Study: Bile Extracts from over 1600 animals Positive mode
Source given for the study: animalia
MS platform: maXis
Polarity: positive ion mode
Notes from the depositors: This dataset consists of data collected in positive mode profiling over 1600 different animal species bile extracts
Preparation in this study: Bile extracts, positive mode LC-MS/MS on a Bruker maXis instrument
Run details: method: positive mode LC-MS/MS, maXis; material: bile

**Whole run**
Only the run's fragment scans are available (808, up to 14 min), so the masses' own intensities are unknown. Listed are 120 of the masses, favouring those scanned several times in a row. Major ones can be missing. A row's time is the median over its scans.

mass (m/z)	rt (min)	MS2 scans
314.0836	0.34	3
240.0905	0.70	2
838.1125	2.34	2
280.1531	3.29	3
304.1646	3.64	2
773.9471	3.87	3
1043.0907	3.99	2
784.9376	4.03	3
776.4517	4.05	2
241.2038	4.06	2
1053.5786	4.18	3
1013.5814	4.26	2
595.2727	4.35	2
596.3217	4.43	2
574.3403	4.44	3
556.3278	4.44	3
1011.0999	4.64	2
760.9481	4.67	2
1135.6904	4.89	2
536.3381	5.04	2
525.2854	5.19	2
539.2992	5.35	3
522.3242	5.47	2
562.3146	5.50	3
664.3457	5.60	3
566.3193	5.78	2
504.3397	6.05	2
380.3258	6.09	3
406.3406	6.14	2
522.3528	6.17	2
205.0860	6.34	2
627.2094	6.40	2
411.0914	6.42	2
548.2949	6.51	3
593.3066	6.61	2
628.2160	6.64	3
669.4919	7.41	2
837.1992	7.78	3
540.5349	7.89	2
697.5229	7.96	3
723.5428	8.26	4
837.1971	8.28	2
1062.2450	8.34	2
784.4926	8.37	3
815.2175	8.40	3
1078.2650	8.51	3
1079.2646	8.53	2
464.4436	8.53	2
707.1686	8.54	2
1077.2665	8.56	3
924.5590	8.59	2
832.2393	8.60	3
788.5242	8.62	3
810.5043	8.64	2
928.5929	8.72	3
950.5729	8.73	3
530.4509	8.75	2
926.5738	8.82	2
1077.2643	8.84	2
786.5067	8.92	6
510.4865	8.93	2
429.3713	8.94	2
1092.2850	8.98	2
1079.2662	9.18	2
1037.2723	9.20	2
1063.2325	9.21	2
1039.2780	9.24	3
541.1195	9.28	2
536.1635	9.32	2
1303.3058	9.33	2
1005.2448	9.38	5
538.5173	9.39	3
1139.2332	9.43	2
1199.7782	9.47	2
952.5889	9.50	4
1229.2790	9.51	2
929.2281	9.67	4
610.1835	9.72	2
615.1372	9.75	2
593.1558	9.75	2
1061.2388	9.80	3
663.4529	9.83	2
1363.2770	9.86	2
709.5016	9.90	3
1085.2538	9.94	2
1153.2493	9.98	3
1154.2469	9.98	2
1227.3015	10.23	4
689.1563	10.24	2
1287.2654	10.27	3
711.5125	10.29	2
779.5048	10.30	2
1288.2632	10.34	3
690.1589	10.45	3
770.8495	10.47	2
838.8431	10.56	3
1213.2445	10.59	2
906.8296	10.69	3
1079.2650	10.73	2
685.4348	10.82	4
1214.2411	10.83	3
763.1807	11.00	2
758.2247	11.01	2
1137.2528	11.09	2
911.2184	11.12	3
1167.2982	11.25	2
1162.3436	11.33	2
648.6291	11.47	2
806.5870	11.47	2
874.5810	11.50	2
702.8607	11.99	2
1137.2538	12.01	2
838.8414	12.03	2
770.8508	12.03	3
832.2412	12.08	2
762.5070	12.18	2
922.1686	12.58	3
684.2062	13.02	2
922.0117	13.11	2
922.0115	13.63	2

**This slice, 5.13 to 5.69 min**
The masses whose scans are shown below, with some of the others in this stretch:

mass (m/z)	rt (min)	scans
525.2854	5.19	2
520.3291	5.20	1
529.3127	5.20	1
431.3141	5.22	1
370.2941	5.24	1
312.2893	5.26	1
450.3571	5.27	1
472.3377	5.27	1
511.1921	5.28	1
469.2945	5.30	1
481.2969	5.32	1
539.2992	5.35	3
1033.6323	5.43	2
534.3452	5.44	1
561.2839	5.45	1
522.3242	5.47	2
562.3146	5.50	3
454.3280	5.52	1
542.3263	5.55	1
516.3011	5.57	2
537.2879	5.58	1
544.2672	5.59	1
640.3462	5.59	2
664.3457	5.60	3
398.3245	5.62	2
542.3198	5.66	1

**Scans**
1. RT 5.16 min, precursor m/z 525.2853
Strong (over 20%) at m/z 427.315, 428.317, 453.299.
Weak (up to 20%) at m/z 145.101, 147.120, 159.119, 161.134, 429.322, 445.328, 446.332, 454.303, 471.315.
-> Likely formula C26H46O7S ([M+Na]+, ion C26H46NaO7S+).

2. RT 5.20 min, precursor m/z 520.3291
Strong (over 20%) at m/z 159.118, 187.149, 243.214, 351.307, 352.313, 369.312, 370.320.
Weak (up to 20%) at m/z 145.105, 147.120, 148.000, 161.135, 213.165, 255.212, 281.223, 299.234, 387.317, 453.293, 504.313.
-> Appears at about the same time as scan 1, and the two masses fit one molecule, C26H46O7S, as [M+Na]+ there and [M+NH4]+ here. So this ion is probably C26H50NO7S+.
Ranked candidates for C26H46O7S [M+NH4]+: 0.40 CCC1C(O)C2C3CCC(C(C)CCCOS(=O)(=O)O)C3(C)CC(O)C2C2(C)CCC(O)CC12; 0.60 not listed
Fragment ions: 145.105 = C8H17S+; 147.120 = C8H19S+; 159.118 = C12H15+; 187.149 = C14H19+; 213.165 = C16H21+; 243.214 = C15H31S+; 255.212 = C19H27+; 351.307 = C23H43S+; 453.293 = C25H43NO4S+•

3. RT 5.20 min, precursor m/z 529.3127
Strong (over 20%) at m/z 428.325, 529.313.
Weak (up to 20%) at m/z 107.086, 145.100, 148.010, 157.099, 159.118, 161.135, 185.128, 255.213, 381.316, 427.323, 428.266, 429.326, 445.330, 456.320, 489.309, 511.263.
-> Fragments with one fitting formula: 159.118 C12H15+, 107.086 C8H11+.

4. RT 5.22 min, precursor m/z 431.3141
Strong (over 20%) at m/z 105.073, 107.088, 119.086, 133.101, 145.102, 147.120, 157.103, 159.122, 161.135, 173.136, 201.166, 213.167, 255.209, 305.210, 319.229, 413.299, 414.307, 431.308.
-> Fragments with one fitting formula: 145.102 C11H13+, 133.101 C10H13+, 119.086 C9H11+.

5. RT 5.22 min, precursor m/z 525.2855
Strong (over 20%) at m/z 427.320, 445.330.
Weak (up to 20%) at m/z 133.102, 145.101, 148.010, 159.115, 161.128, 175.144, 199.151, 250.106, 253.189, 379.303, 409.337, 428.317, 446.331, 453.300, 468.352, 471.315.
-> Best ion formula, uncertain: C26H46NaO7S+. A better scan would help confirm this.
Fragment ions: 133.102 = C10H13+; 145.101 = C11H13+; 199.151 = C12H23S+; 427.320 = C26H44NaO3+ (loss of H2O4S); 445.330 = C26H46NaO4+ (loss of SO3); 453.300 = C24H46NaO4S+ (loss of C2O3)

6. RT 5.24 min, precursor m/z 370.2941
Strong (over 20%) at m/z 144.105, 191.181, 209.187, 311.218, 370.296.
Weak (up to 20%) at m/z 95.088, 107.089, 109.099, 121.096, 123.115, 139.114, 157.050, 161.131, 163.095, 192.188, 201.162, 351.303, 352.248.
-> Ion formula C21H40NO4+; adduct and structure open.

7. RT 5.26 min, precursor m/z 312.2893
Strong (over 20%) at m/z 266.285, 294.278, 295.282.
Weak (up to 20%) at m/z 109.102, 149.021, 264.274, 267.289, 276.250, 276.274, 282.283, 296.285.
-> Best ion formula, uncertain: C19H38NO2+. A better scan would help confirm this.
Fragment ions: 109.102 = C8H13+; 266.285 = C18H36N+ (loss of CH2O2); 294.278 = C19H36NO+ (loss of H2O)

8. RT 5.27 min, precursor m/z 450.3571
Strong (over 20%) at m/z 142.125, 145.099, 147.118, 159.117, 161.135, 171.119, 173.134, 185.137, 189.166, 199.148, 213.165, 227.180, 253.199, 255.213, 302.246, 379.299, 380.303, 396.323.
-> Ion formula C27H48NO4+; adduct and structure open. Some main peaks are unassigned, so the spectrum may be mixed.

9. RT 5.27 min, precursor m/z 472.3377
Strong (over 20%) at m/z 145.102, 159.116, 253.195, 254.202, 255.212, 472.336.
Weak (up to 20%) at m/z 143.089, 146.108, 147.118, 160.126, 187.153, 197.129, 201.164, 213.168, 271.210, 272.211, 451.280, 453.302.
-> Fragments with one fitting formula: 147.118 C11H15+, 145.102 C11H13+.

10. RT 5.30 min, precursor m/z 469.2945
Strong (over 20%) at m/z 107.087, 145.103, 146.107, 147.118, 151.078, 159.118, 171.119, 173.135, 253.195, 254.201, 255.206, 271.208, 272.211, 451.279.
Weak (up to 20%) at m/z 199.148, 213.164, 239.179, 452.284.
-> Best ion formula, uncertain: C29H41O5+.
Fragment ions: 145.103 = C11H13+; 147.118 = C11H15+; 159.118 = C12H15+; 199.148 = C15H19+; 213.164 = C16H21+; 239.179 = C18H23+; 253.195 = C19H25+; 271.208 = C19H27O+

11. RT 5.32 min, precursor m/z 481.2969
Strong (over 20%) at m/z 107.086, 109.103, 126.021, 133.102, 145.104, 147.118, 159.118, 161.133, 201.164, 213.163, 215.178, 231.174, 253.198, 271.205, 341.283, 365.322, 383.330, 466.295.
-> Likely formula C27H48O7S ([M+H-2H2O]+, ion C27H45O5S+). Likely class: Steroids and steroid derivatives. A better scan would help confirm this.
Fragment ions: 107.086 = C8H11+; 133.102 = C10H13+; 145.104 = C8H17S+; 147.118 = C11H15+; 159.118 = C12H15+; 161.133 = C12H17+; 201.164 = C15H21+; 213.163 = C16H21+; 215.178 = C16H23+; 231.174 = C16H23O+; 271.205 = C19H27O+; 341.283 = C24H37O+; 365.322 = C24H45S+; 383.330 = C27H43O+ (loss of H2O4S)

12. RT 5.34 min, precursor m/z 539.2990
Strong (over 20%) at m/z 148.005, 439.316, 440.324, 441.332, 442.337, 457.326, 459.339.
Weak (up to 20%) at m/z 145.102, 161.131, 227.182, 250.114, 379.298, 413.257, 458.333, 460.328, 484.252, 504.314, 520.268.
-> Likely formula C27H48O7S ([M+Na]+, ion C27H48NaO7S+).

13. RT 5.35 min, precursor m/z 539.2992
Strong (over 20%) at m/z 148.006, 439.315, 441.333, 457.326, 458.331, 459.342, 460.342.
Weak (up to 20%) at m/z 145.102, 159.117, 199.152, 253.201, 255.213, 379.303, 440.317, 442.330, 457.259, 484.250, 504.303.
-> Likely formula C27H48O7S ([M+Na]+, ion C27H48NaO7S+). Likely class: Steroids and steroid derivatives.
Fragment ions: 145.102 = C11H13+; 159.117 = C12H15+; 199.152 = C12H23S+; 441.333 = C27H46NaO3+ (loss of H2O4S); 459.342 = C27H48NaO4+ (loss of SO3)

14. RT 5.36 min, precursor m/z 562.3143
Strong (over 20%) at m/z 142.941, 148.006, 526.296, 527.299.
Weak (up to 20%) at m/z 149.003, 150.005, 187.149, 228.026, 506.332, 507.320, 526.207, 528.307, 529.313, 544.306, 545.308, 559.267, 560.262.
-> Best ion formula, uncertain: C29H49NNaO6S+. Likely class: Steroids and steroid derivatives.
Ranked candidates for C29H49NO6S [M+Na]+: 0.07 CCC1C(=O)C2C3CCC(C(C)CC(C)C(=O)NCCS(=O)(=O)O)C3(C)CCC2C2(C)CCC(O)CC12; 0.06 CC(C=CCC(C)C1CCC2C3C(O)CC4CC(O)CCC4(C)C3CCC12C)C(=O)NCCS(=O)(=O)O (in silico); 0.87 not listed
Fragment ions: 142.941 = C2NaO4S+; 148.006 = C4H6NO3S+; 149.003 = C6H6NaOS+; 544.306 = C29H47NNaO5S+ (loss of H2O)

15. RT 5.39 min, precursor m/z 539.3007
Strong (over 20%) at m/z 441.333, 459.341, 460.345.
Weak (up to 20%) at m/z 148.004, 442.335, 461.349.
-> Ion formula C27H48NaO7S+; adduct and structure open. A better scan would help confirm this.

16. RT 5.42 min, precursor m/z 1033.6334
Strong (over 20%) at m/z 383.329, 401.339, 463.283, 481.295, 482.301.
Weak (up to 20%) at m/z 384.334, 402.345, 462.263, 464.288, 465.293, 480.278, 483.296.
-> Best ion formula, uncertain: C54H97O14S2+. Likely class: Steroids and steroid derivatives.
Fragment ions: 383.329 = C27H43O+; 463.283 = C30H39O4+

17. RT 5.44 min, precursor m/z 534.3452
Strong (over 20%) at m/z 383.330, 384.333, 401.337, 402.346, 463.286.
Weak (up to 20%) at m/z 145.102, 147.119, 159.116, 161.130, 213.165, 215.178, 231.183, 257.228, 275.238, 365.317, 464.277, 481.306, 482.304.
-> Ion formula C27H52NO7S+; adduct and structure open.

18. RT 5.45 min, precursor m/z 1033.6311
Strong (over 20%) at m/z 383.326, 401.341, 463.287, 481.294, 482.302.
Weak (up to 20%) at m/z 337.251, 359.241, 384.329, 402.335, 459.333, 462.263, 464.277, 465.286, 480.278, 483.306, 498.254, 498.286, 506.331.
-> Best ion formula, uncertain: C54H97O14S2+. Likely class: Steroids and steroid derivatives.
Fragment ions: 337.251 = C24H33O+; 401.341 = C27H45O2+

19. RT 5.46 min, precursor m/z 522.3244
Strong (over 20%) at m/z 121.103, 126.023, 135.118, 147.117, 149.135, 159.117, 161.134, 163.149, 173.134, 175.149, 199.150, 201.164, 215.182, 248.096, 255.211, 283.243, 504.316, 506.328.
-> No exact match. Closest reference: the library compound, CC(CCC(O)C(C)C(=O)O)C1CCC2C3C(O)CC4CC(O)CCC4(C)C3CCC12C ([M+H-2H2O]+ 415.3207), shifted by +107.0041 (+C2H5NO2S). That gives C29H48NO5S+. Suggests taurine added as an amide. The scaffold is a hypothesis.
Fragment ions: 147.117 = C11H15+; 159.117 = C12H15+; 161.134 = C12H17+; 163.149 = C12H19+; 175.149 = C13H19+; 199.150 = C15H19+; 201.164 = C15H21+; 215.182 = C13H27S+; 248.096 = C10H18NO4S+; 255.211 = C19H27+; 283.243 = C21H31+; 504.316 = C29H46NO4S+ (loss of H2O)

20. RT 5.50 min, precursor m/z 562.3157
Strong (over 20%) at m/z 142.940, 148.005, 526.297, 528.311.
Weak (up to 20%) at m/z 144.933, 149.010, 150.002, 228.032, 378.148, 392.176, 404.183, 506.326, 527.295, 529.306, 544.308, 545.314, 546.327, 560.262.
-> Best ion formula, uncertain: C29H49NNaO6S+. Likely class: Steroids and steroid derivatives.
Ranked candidates for C29H49NO6S [M+Na]+: 0.07 CCC1C(=O)C2C3CCC(C(C)CC(C)C(=O)NCCS(=O)(=O)O)C3(C)CCC2C2(C)CCC(O)CC12; 0.06 CC(C=CCC(C)C1CCC2C3C(O)CC4CC(O)CCC4(C)C3CCC12C)C(=O)NCCS(=O)(=O)O (in silico); 0.87 not listed
Fragment ions: 142.940 = C2NaO4S+; 148.005 = C2H7NNaO3S+; 506.326 = C27H49NNaO4S+ (loss of C2O2); 544.308 = C29H47NNaO5S+ (loss of H2O)

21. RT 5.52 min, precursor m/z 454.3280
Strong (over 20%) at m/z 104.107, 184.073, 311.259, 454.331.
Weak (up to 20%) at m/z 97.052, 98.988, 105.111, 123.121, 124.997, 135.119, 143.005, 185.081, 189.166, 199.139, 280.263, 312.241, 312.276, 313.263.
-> Likely the lipid LPC O-14:0 (C22H48NO6P, [M+H]+).
Fragment ions: 104.107 = C5H14NO+; 184.073 = C5H15NO4P+; 311.259 = C19H35O3+; 454.331 = precursor

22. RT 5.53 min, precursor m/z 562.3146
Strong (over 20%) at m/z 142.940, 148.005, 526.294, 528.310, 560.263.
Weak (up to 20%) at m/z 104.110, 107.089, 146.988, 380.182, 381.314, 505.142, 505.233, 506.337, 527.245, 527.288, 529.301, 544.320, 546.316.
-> Best ion formula, uncertain: C29H49NNaO6S+.
Fragment ions: 142.940 = C2NaO4S+; 146.988 = C6H4NaOS+

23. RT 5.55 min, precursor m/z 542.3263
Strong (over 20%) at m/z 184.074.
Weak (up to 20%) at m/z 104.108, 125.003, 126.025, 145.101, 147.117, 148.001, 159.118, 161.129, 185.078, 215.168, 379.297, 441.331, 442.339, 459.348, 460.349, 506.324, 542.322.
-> Tentatively the lipid LPC 20:5 (C28H48NO7P, [M+H]+).
Fragment ions: 104.108 = C5H14NO+; 145.101 = C11H13+; 147.117 = C11H15+; 159.118 = C12H15+; 184.074 = C5H15NO4P+; 379.297 = C20H44O4P+; 542.322 = precursor

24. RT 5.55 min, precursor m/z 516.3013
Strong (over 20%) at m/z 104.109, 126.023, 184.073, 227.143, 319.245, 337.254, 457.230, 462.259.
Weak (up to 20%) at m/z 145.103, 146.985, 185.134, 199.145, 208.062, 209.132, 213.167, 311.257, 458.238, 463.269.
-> Losses from the precursor: C3H9N to 457.230.

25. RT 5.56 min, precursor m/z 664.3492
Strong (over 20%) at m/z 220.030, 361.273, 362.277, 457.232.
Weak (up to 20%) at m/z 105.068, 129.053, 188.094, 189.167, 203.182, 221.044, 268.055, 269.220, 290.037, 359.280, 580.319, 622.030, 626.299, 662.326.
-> Likely formula C31H54NO12P ([M+H]+, ion C31H55NO12P+). A better scan would help confirm this.
Ranked candidates for C31H54NO12P [M+H]+: 0.09 CCCCCC=CCC=CCC=CCC=CCCCC(=O)OC(CO)COP(=O)(O)OCCNCC1(O)OCC(O)C(O)C1O (in silico); 0.05 CCCCCC=CCC=CCC=CCC=CCCCC(=O)OCC(O)COP(=O)(O)OCCNCC1(O)OCC(O)C(O)C1O (in silico); 0.86 not listed
Fragment ions: 359.280 = C20H39O5+; 361.273 = C23H37O3+

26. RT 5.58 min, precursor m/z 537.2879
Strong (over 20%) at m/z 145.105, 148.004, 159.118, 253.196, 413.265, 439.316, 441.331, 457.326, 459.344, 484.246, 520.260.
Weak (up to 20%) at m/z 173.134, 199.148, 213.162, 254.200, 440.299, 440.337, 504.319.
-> Losses from the precursor: HPO3 to 457.326, H3PO4 to 439.316. Fragments with one fitting formula: 159.118 C12H15+.

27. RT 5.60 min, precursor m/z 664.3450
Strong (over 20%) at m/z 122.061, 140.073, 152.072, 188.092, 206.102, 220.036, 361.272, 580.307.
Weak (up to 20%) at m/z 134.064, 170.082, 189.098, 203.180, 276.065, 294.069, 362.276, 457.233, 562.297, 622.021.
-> Likely formula C31H54NO12P ([M+H]+, ion C31H55NO12P+).
Ranked candidates for C31H54NO12P [M+H]+: 0.13 CCCCCC=CCC=CCC=CCC=CCCCC(=O)OC(CO)COP(=O)(O)OCCNCC1(O)OCC(O)C(O)C1O (in silico); 0.06 CCCCCC=CCC=CCC=CCC=CCCCC(=O)OCC(O)COP(=O)(O)OCCNCC1(O)OCC(O)C(O)C1O (in silico); 0.81 not listed
Fragment ions: 122.061 = C7H8NO+; 152.072 = C8H10NO2+; 170.082 = C8H12NO3+; 188.092 = C8H14NO4+; 203.180 = C15H23+; 206.102 = C8H16NO5+; 220.036 = C7H11NO5P+; 361.272 = C23H37O3+; 580.307 = C30H47NO8P+

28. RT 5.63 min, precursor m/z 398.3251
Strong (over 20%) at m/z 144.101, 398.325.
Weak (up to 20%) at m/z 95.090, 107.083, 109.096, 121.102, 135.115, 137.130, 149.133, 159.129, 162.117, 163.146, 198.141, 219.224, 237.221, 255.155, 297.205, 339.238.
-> Ion formula C23H44NO4+; adduct and structure open.

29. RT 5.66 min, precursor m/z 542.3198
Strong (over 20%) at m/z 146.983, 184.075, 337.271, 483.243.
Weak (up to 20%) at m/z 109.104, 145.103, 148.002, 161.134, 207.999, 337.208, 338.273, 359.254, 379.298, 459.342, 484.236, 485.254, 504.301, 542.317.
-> Likely the lipid LPC 18:2 (C26H50NO7P, [M+Na]+).
Fragment ions: 146.983 = C2H5NaO4P+; 161.134 = C12H17+; 184.075 = C12H10NO+; 207.999 = C3H8NNaO6P+; 337.271 = C19H38NaO3+; 359.254 = C21H36NaO3+; 542.317 = precursor

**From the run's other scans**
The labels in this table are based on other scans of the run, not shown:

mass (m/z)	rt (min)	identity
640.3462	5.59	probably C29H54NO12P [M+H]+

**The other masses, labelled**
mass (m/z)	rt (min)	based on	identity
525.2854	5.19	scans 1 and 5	probably C26H46O7S [M+Na]+
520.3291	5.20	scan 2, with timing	probably [M+NH4]+ of the molecule that gives 525.2854 (C26H46O7S)
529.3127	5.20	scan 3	unassigned
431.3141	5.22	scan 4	unassigned
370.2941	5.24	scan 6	probably C21H40NO4+
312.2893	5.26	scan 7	tentatively C19H38NO2+
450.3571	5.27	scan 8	probably C27H48NO4+ (the spectrum may be mixed)
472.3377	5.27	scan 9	unassigned
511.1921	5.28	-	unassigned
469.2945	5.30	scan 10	tentatively C29H41O5+
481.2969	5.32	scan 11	probably C27H48O7S [M+H-2H2O]+
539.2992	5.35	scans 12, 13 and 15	probably C27H48O7S [M+Na]+
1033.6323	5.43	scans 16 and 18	tentatively C54H97O14S2+
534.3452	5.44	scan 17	probably C27H52NO7S+
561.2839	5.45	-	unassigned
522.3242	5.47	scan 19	C29H48NO5S+
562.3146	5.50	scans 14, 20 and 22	tentatively C29H49NNaO6S+
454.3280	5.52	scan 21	likely LPC O-14:0, C22H48NO6P [M+H]+
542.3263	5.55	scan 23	tentatively LPC 20:5, C28H48NO7P [M+H]+
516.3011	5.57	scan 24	unassigned
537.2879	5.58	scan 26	unassigned
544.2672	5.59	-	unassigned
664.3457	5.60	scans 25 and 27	probably C31H54NO12P [M+H]+
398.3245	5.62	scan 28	probably C23H44NO4+
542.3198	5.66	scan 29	likely LPC 18:2, C26H50NO7P [M+Na]+

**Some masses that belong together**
- At 5.19 min, 2 masses probably come from one molecule, C26H46O7S: 525.2854 [M+Na]+ and 520.3291 [M+NH4]+.